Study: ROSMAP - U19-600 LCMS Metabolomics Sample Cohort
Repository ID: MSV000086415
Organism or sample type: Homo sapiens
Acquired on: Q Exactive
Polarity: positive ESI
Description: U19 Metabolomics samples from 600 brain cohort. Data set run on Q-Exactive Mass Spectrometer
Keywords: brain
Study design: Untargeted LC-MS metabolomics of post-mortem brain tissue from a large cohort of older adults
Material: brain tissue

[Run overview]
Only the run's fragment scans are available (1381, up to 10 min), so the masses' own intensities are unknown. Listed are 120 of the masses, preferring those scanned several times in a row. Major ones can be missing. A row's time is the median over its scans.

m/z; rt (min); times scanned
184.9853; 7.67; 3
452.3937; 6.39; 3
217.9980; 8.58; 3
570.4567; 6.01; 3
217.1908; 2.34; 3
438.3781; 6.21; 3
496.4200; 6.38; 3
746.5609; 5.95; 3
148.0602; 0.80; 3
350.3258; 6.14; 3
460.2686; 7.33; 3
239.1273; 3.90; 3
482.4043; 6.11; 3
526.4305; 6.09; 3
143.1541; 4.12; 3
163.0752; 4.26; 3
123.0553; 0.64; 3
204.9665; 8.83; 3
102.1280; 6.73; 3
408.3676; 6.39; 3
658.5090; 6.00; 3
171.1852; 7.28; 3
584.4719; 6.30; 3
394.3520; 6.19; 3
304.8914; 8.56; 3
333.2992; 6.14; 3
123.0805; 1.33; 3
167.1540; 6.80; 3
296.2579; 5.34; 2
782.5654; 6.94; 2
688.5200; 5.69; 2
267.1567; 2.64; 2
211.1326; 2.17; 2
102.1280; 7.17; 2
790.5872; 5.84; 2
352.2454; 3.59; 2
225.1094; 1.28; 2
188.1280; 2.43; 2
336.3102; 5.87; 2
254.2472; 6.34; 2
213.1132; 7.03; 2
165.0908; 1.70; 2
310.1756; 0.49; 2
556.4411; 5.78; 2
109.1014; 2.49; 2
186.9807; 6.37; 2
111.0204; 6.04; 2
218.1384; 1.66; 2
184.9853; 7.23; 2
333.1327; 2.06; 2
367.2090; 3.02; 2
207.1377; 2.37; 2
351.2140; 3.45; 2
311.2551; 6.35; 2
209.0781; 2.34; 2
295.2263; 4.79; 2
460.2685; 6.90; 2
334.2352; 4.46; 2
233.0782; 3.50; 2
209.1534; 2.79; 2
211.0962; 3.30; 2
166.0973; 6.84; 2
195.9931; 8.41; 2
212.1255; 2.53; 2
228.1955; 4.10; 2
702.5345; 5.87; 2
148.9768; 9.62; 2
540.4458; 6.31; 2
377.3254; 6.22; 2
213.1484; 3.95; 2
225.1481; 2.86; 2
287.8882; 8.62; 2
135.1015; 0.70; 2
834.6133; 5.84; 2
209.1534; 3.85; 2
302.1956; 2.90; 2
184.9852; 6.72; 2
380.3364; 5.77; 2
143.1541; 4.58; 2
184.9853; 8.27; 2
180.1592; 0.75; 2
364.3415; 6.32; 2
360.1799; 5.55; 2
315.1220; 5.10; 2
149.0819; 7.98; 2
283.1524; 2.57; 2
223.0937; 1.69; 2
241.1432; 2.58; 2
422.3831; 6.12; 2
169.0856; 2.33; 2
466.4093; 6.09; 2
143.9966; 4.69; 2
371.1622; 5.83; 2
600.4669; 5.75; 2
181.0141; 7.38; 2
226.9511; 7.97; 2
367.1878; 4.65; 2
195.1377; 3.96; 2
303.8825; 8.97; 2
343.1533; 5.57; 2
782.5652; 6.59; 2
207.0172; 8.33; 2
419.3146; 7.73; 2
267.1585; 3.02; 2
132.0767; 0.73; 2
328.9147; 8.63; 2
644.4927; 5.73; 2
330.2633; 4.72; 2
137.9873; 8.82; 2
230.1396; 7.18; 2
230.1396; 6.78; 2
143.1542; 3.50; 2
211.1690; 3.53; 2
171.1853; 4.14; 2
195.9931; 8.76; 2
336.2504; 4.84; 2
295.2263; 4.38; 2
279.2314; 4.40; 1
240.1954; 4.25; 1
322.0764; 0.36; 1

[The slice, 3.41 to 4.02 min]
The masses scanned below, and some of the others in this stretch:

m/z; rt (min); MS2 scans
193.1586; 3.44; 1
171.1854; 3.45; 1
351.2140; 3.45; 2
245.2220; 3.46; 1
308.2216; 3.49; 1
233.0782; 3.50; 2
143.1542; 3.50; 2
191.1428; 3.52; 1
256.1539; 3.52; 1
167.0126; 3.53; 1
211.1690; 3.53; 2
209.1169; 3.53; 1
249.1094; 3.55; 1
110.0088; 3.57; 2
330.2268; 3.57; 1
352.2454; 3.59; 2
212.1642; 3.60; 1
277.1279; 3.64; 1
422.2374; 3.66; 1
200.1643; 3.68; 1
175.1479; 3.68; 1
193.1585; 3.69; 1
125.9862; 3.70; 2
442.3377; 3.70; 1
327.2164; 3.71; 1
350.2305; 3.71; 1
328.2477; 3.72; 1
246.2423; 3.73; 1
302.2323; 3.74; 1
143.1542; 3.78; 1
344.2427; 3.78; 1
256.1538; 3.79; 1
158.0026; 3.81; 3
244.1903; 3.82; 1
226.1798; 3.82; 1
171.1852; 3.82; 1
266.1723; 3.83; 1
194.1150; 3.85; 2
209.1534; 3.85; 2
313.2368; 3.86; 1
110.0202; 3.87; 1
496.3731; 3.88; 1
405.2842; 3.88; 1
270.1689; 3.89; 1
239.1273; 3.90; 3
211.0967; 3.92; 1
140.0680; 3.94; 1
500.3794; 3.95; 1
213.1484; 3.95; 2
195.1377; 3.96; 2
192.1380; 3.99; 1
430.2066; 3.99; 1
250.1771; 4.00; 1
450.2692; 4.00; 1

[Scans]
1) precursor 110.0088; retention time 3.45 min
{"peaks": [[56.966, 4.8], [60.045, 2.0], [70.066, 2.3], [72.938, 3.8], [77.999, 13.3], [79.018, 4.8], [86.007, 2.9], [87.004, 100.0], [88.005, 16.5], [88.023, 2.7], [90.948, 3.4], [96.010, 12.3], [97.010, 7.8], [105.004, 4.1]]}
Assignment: Reads as magnesium adduct ion (MgC3H4NO2+).

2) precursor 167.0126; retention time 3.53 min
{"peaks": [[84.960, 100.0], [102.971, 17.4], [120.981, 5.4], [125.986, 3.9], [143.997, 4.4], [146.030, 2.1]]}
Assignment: Likely inorganic or metal-containing ion.

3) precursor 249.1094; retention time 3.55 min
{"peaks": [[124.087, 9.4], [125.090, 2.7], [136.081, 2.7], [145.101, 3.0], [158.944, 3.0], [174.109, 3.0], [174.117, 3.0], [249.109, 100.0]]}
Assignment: Ion formula probably C12H18NaO4+. A better scan would help confirm this.

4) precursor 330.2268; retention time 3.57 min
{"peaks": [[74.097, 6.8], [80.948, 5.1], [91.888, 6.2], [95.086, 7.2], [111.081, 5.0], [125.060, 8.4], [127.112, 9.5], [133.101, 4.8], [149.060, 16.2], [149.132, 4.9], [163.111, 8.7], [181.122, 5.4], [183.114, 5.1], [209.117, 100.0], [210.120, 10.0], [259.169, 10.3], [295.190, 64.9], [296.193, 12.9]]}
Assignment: Likely formula C17H28O5 ([M+NH4]+, ion C17H32NO5+). Some main peaks are unassigned, so the spectrum may be mixed.

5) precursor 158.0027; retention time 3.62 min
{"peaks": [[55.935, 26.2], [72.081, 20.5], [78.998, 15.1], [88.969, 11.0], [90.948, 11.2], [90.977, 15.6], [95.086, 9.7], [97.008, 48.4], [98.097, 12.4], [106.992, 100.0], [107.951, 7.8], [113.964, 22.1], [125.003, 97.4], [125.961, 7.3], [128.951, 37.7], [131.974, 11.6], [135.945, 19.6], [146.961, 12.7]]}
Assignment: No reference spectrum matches. No formula scored well.

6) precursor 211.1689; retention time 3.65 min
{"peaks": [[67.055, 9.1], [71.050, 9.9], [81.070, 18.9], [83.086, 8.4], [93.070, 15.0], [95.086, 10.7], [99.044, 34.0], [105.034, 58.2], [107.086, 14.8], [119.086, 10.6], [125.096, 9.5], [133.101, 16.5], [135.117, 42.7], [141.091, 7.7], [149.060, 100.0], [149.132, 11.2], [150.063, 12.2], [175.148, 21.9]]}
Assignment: Likely formula C13H22O2 ([M+H]+, ion C13H23O2+).
Peaks: 67.055: C5H7+ (loss of C8H16O2) | 71.050: C4H7O+ (loss of C9H16O) | 81.070: C6H9+ (loss of C7H14O2) | 83.086: C6H11+ (loss of C7H12O2) | 93.070: C7H9+ (loss of C6H14O2) | 95.086: C7H11+ (loss of C6H12O2) | 99.044: C5H7O2+ (loss of C8H16) | 107.086: C8H11+ (loss of C5H12O2) | 125.096: C8H13O+ (loss of C5H10O) | 133.101: C10H13+ | 135.117: C10H15+ (loss of C3H8O2) | 141.091: C8H13O2+ (loss of C5H10) | 149.132: C11H17+ (loss of C2H6O2) | 175.148: C13H19+ (loss of 2 H2O)

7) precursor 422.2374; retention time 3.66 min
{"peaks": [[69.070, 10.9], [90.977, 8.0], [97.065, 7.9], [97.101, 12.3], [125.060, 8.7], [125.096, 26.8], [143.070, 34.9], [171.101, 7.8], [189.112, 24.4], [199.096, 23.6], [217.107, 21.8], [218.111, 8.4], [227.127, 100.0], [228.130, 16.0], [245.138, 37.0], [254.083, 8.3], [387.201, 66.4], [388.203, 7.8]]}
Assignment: Ion formula probably C19H36NO9+.
Peaks: 69.070: C5H9+ | 97.065: C6H9O+ | 97.101: C7H13+ | 125.060: C7H9O2+ | 125.096: C8H13O+ | 143.070: C7H11O3+ | 189.112: C9H17O4+ | 199.096: C10H15O4+ | 217.107: C10H17O5+ | 227.127: C12H19O4+ (loss of C7H17NO5) | 245.138: C12H21O5+ (loss of C7H15NO4) | 387.201: C19H31O8+ (loss of H2O + NH3)

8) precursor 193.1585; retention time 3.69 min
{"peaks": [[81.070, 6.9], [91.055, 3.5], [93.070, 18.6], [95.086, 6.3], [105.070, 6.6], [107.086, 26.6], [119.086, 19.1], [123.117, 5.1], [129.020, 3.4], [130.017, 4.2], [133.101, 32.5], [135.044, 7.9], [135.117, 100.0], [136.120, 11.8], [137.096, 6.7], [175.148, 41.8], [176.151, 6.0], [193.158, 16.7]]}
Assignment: Likely formula C13H20O ([M+H]+, ion C13H21O+).
Peaks: 81.070: C6H9+ (loss of C7H12O) | 93.070: C7H9+ (loss of C6H12O) | 95.086: C7H11+ (loss of C6H10O) | 105.070: C8H9+ (loss of C5H12O) | 107.086: C8H11+ (loss of C5H10O) | 119.086: C9H11+ (loss of C4H10O) | 123.117: C9H15+ (loss of C4H6O) | 133.101: C10H13+ (loss of C3H8O) | 135.117: C10H15+ (loss of C3H6O) | 137.096: C9H13O+ (loss of C4H8) | 175.148: C13H19+ (loss of H2O) | 193.158: C13H21O+ (precursor)
Possible structures for C13H20O [M+H]+ (probability): 10% Ionone, CC(=O)C=CC1C(C)=CCCC1(C)C | 5% 1-(3-methyl-6-prop-1-en-2-ylcyclohex-2-en-1-yl)propan-2-one, C=C(C)C1CCC(C)=CC1CC(C)=O | 4% pseudoionone, CC(=O)C=CC=C(C)CCC=C(C)C | 81% something else

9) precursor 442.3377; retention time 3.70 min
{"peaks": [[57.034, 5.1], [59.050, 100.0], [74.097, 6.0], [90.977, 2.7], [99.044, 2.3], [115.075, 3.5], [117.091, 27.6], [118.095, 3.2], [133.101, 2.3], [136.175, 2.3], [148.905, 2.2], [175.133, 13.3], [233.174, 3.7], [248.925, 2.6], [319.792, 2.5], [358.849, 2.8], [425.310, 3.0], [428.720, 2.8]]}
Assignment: [M+NH4]+ of C21H44O8, probably PPG (7), CC(O)COC(C)COC(C)COC(C)COC(C)COC(C)COC(C)CO.
Peaks: 57.034: C3H5O+ | 59.050: C3H7O+ | 117.091: C6H13O2+ | 175.133: C9H19O3+
Possible structures for C21H44O8 [M+NH4]+ (probability): 84% PPG (7), CC(O)COC(C)COC(C)COC(C)COC(C)COC(C)COC(C)CO | 3% CC(O)COCC(C)OCC(C)OCC(C)OCC(C)OCC(C)OCC(C)O | 13% something else

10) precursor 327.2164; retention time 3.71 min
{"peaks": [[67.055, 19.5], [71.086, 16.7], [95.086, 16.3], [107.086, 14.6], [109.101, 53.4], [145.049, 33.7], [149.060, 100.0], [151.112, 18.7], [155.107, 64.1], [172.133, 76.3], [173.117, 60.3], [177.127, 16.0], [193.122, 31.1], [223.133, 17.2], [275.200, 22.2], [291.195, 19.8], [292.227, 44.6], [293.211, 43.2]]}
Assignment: Ion formula probably C18H31O5+.
Peaks: 67.055: C5H7+ | 71.086: C5H11+ | 95.086: C7H11+ | 107.086: C8H11+ | 109.101: C8H13+ | 145.049: C6H9O4+ (loss of C12H22O) | 149.060: C9H9O2+ | 151.112: C10H15O+ (loss of C8H16O4) | 155.107: C9H15O2+ (loss of C9H16O3) | 173.117: C9H17O3+ (loss of C9H14O2) | 177.127: C12H17O+ (loss of C6H14O4) | 193.122: C12H17O2+ (loss of C6H14O3) | 223.133: C13H19O3+ (loss of C5H12O2) | 291.195: C18H27O3+ (loss of 2 H2O)

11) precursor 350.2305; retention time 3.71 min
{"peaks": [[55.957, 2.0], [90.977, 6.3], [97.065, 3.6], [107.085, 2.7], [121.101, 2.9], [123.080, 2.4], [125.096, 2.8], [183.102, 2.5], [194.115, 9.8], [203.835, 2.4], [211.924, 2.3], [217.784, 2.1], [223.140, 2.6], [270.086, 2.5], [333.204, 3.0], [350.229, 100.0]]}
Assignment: Ion formula probably C18H33NNaO4+. A better scan would help confirm this.
Peaks: 97.065: C6H9O+ | 107.085: C8H11+ | 121.101: C9H13+ | 123.080: C8H11O+ | 125.096: C8H13O+ | 183.102: C10H15O3+ (loss of C8H18NNaO) | 194.115: C9H17NNaO2+ (loss of C9H16O2) | 333.204: C18H30NaO4+ (loss of NH3) | 350.229: C18H33NNaO4+ (precursor)

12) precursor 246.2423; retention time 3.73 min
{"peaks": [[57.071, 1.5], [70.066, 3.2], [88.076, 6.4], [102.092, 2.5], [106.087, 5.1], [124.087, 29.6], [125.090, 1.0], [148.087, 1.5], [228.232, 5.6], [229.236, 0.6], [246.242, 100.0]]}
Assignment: Ion formula C14H32NO2+; adduct and structure open.

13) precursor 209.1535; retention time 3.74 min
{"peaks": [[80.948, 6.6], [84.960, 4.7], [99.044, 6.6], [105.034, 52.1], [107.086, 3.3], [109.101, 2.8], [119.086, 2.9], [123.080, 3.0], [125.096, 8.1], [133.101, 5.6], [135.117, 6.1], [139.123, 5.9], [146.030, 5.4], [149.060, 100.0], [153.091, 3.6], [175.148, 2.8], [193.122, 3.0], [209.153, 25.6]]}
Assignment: Ion formula probably C13H21O2+. Some main peaks are unassigned, so the spectrum may be mixed.

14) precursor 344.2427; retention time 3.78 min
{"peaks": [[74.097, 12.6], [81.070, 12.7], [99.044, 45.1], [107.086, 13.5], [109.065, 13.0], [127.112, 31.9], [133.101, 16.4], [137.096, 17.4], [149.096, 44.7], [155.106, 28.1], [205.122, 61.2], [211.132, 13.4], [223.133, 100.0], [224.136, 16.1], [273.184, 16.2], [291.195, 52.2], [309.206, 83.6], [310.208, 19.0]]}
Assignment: Likely formula C18H30O5 ([M+NH4]+, ion C18H34NO5+).
Peaks: 81.070: C6H9+ | 99.044: C5H7O2+ | 107.086: C8H11+ | 109.065: C7H9O+ | 127.112: C8H15O+ | 133.101: C10H13+ | 137.096: C9H13O+ | 149.096: C10H13O+ | 155.106: C9H15O2+ (loss of C9H19NO3) | 211.132: C12H19O3+ (loss of C6H15NO2) | 273.184: C18H25O2+ | 291.195: C18H27O3+ (loss of 2 H2O + NH3) | 309.206: C18H29O4+ (loss of H2O + NH3)

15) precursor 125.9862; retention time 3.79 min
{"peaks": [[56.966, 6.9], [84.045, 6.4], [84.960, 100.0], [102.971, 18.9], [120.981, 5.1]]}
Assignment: Reads as calcium adduct ion (CaC3H4NO2+).

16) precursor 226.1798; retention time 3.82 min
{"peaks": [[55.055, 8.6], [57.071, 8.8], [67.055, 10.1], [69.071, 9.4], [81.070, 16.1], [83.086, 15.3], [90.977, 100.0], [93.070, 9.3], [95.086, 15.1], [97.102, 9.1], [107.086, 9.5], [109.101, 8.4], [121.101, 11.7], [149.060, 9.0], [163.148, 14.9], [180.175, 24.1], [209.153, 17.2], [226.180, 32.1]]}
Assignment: Ion formula probably C13H24NO2+.
Peaks: 55.055: C4H7+ (loss of C9H17NO2) | 57.071: C4H9+ (loss of C9H15NO2) | 67.055: C5H7+ (loss of C8H17NO2) | 69.071: C5H9+ (loss of C8H15NO2) | 81.070: C6H9+ (loss of C7H15NO2) | 83.086: C6H11+ (loss of C7H13NO2) | 93.070: C7H9+ (loss of C6H15NO2) | 95.086: C7H11+ (loss of C6H13NO2) | 97.102: C7H13+ (loss of C6H11NO2) | 107.086: C8H11+ (loss of C5H13NO2) | 109.101: C8H13+ (loss of C5H11NO2) | 121.101: C9H13+ (loss of C4H11NO2) | 163.148: C12H19+ (loss of CH5NO2) | 180.175: C12H22N+ (loss of CH2O2) | 209.153: C13H21O2+ (loss of NH3) | 226.180: C13H24NO2+ (precursor)

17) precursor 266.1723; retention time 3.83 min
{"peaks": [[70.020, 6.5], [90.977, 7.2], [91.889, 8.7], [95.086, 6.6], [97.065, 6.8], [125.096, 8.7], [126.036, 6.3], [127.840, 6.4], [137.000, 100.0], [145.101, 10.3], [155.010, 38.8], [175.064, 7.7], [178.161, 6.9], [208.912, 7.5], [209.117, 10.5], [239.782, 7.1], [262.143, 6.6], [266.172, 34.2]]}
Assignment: Ion formula C13H25NNaO3+; adduct and structure open. Another ion of the same compound would help confirm this.

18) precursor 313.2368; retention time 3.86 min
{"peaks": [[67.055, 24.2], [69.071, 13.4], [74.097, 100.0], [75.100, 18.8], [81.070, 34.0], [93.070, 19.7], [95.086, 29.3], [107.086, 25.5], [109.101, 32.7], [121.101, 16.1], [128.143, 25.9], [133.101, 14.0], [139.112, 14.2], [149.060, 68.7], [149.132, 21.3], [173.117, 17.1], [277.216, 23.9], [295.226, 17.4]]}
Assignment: Likely formula C18H32O4 ([M+H]+, ion C18H33O4+).
Peaks: 67.055: C5H7+ | 69.071: C5H9+ | 81.070: C6H9+ | 93.070: C7H9+ | 95.086: C7H11+ | 107.086: C8H11+ | 109.101: C8H13+ | 121.101: C9H13+ (loss of C9H20O4) | 133.101: C10H13+ | 139.112: C9H15O+ (loss of C9H18O3) | 149.060: C9H9O2+ | 149.132: C11H17+ (loss of C7H16O4) | 173.117: C9H17O3+ (loss of C9H16O) | 277.216: C18H29O2+ (loss of 2 H2O) | 295.226: C18H31O3+ (loss of H2O)

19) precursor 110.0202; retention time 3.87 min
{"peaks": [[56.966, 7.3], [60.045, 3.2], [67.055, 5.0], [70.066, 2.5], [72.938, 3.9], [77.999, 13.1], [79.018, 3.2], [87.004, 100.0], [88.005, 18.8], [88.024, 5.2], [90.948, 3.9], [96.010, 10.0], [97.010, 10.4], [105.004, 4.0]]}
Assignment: Likely inorganic or metal-containing ion. A better scan would help confirm this.

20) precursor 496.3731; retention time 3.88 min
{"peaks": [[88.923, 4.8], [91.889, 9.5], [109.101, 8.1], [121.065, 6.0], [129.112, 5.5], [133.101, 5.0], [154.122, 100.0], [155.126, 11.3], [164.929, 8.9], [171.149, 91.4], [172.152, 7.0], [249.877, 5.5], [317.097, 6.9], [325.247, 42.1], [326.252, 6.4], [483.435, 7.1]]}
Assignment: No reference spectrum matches. No formula scored well. Low-mass fragments fit 171.149 C9H19N2O+, 154.122 C9H16NO+, 133.101 C10H13+, 121.065 C8H9O+, 109.101 C8H13+.

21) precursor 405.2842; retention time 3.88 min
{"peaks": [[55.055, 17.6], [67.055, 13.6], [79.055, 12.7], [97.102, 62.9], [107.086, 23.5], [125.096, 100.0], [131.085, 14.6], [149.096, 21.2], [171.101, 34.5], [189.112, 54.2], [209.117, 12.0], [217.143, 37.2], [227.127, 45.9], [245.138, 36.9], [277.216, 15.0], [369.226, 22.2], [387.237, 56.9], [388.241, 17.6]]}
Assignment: Likely formula C21H40O7 ([M+H]+, ion C21H41O7+). A better scan would help confirm this.
Peaks: 55.055: C4H7+ | 67.055: C5H7+ | 79.055: C6H7+ | 97.102: C7H13+ | 107.086: C8H11+ | 125.096: C8H13O+ | 131.085: C10H11+ | 149.096: C10H13O+ | 171.101: C9H15O3+ | 189.112: C9H17O4+ | 209.117: C12H17O3+ | 217.143: C11H21O4+ (loss of C10H20O3) | 245.138: C12H21O5+ (loss of C9H20O2) | 277.216: C18H29O2+

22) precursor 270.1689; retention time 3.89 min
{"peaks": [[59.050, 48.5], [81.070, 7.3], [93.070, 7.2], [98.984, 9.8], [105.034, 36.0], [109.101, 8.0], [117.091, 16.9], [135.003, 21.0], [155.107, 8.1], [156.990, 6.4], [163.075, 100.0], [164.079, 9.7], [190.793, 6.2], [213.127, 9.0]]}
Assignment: Ion formula probably C14H24NO4+. A better scan would help confirm this. Some main peaks are unassigned, so the spectrum may be mixed.

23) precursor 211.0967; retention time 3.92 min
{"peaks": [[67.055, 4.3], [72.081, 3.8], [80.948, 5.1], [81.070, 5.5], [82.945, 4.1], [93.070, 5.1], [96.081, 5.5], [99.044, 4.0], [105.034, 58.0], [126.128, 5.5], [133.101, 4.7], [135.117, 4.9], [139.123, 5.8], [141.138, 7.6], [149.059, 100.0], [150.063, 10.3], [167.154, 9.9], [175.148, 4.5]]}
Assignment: [M+H]+ of C11H14O4, probably 2-(2-Hydroxyethoxy)ethyl benzoate, O=C(OCCOCCO)c1ccccc1.
Peaks: 67.055: C5H7+ (loss of C6H8O4) | 81.070: C6H9+ (loss of C5H6O4) | 93.070: C7H9+ (loss of C4H6O4) | 99.044: C5H7O2+ (loss of C6H8O2) | 105.034: C7H5O+ benzoyl | 133.101: C10H13+ (loss of CH2O4) | 149.059: C9H9O2+ (loss of C2H6O2)
Possible structures for C11H14O4 [M+H]+ (probability): 71% 2-(2-Hydroxyethoxy)ethyl benzoate, O=C(OCCOCCO)c1ccccc1 | 29% something else

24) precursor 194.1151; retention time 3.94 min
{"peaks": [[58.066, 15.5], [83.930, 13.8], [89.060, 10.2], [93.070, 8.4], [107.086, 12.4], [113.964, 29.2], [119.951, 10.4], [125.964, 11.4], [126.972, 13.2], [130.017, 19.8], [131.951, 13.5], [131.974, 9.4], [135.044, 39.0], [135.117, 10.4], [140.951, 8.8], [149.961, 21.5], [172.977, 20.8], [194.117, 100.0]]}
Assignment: Likely inorganic or metal-containing ion. A better scan would help confirm this.

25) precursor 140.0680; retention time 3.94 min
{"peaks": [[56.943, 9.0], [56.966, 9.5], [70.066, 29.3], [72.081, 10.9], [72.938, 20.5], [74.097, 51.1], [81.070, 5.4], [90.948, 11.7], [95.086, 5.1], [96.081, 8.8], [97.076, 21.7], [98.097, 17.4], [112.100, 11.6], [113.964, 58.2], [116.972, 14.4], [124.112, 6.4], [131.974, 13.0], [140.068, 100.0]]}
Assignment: Ion formula probably C5H11NNaO2+. The call may need more than this one scan. Some main peaks are unassigned, so the spectrum may be mixed.

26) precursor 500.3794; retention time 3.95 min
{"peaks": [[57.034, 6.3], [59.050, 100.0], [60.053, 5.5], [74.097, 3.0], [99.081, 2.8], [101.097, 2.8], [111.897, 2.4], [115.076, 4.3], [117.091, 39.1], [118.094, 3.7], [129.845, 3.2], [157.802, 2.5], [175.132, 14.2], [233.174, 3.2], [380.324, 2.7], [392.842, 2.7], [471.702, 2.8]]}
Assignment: [M+NH4]+ of C24H50O9, probably PPG (8), CC(O)COC(C)COC(C)COC(C)COC(C)COC(C)COC(C)COC(C)CO. Class: Organooxygen compounds.
Peaks: 57.034: C3H5O+ | 59.050: C3H7O+ | 115.076: C6H11O2+ | 117.091: C6H13O2+ | 175.132: C9H19O3+
Possible structures for C24H50O9 [M+NH4]+ (probability): 72% PPG (8), CC(O)COC(C)COC(C)COC(C)COC(C)COC(C)COC(C)COC(C)CO | 6% CC(O)COC(C)COC(C)COC(C)COCC(C)OCC(C)OCC(C)OCC(C)O | 22% something else

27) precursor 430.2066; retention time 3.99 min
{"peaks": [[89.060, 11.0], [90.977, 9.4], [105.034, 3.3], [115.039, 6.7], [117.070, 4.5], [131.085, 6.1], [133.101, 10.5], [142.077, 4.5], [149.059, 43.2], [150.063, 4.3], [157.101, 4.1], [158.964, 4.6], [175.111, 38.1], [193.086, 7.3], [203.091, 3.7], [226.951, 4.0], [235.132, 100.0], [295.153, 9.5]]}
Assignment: Likely formula C20H28O9 ([M+NH4]+, ion C20H32NO9+). Class: Benzene and substituted derivatives. A better scan would help confirm this.
Peaks: 89.060: C4H9O2+ | 115.039: C5H7O3+ | 117.070: C9H9+ | 131.085: C10H11+ | 133.101: C10H13+ | 149.059: C9H9O2+ | 157.101: C12H13+ | 175.111: C12H15O+ | 193.086: C11H13O3+ | 235.132: C14H19O3+ (loss of C6H13NO6)
Possible structures for C20H28O9 [M+NH4]+ (probability): 11% O=C(CCCC(=O)OCCOCCOC(=O)c1ccccc1)OCCOCCO (in silico) | 89% something else

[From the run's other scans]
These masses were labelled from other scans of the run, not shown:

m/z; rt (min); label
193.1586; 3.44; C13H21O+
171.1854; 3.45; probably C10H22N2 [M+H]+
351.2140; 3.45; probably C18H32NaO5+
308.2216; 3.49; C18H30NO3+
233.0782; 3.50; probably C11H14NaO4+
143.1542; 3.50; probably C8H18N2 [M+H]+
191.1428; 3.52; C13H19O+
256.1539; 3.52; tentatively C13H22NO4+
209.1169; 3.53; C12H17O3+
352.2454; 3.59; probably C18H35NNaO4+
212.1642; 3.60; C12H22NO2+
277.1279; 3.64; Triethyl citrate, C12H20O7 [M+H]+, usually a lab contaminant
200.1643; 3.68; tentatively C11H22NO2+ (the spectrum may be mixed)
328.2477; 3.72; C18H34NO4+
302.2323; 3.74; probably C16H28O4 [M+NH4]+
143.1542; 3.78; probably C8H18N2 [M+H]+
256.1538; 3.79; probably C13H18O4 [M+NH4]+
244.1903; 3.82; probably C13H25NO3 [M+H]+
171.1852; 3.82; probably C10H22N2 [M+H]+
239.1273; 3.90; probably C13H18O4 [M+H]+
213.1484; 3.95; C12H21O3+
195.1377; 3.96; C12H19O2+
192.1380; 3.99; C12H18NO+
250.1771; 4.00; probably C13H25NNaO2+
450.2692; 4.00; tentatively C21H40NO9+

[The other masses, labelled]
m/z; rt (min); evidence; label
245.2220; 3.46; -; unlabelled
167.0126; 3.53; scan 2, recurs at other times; probably an inorganic or metal-containing ion (perhaps background, or a peak's tail)
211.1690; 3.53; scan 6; probably C13H22O2 [M+H]+
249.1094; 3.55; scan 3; tentatively C12H18NaO4+
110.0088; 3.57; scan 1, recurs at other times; probably a magnesium adduct ion (perhaps background, or a peak's tail)
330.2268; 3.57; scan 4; probably C17H28O5 [M+NH4]+ (the spectrum may be mixed)
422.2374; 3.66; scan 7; tentatively C19H36NO9+
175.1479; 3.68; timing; probably [M+H-H2O]+ of the molecule that gives 193.1585 (C13H20O)
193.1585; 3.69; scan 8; probably C13H20O [M+H]+
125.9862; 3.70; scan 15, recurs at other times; probably a calcium adduct ion (perhaps background, or a peak's tail)
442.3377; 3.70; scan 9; likely PPG (7), C21H44O8 [M+NH4]+, usually a lab contaminant
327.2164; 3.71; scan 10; tentatively C18H31O5+
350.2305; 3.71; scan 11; tentatively C18H33NNaO4+
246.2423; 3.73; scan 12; probably C14H32NO2+
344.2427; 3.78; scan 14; probably C18H30O5 [M+NH4]+
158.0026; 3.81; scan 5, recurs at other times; unlabelled (perhaps background, or a peak's tail)
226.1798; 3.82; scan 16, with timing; probably [M+H-H2O]+ of the molecule that gives 244.1903 (C13H25NO3)
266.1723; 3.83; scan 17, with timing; probably [M+Na]+ of the molecule that gives 244.1903 (C13H25NO3)
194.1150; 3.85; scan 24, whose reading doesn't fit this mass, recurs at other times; unlabelled (perhaps background, or a peak's tail)
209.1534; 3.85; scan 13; tentatively C13H21O2+ (the spectrum may be mixed)
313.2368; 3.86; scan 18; probably C18H32O4 [M+H]+
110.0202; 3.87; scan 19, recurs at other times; probably an inorganic or metal-containing ion (perhaps background, or a peak's tail)
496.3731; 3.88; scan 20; unlabelled
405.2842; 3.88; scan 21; probably C21H40O7 [M+H]+
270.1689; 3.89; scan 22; tentatively C14H24NO4+ (the spectrum may be mixed)
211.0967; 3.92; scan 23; likely 2-(2-Hydroxyethoxy)ethyl benzoate, C11H14O4 [M+H]+, usually a lab contaminant
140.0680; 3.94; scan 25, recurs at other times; tentatively C5H11NNaO2+ (the spectrum may be mixed) (perhaps background, or a peak's tail)
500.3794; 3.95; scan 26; likely PPG (8), C24H50O9 [M+NH4]+, usually a lab contaminant
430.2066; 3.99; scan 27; probably C20H28O9 [M+NH4]+

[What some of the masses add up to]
- At 3.69 min, 2 masses probably come from one molecule, C13H20O: 193.1585 [M+H]+ and 175.1479 [M+H-H2O]+.
- At 3.82 min, 3 masses probably come from one molecule, C13H25NO3: 244.1903 [M+H]+, 266.1723 [M+Na]+ and 226.1798 [M+H-H2O]+.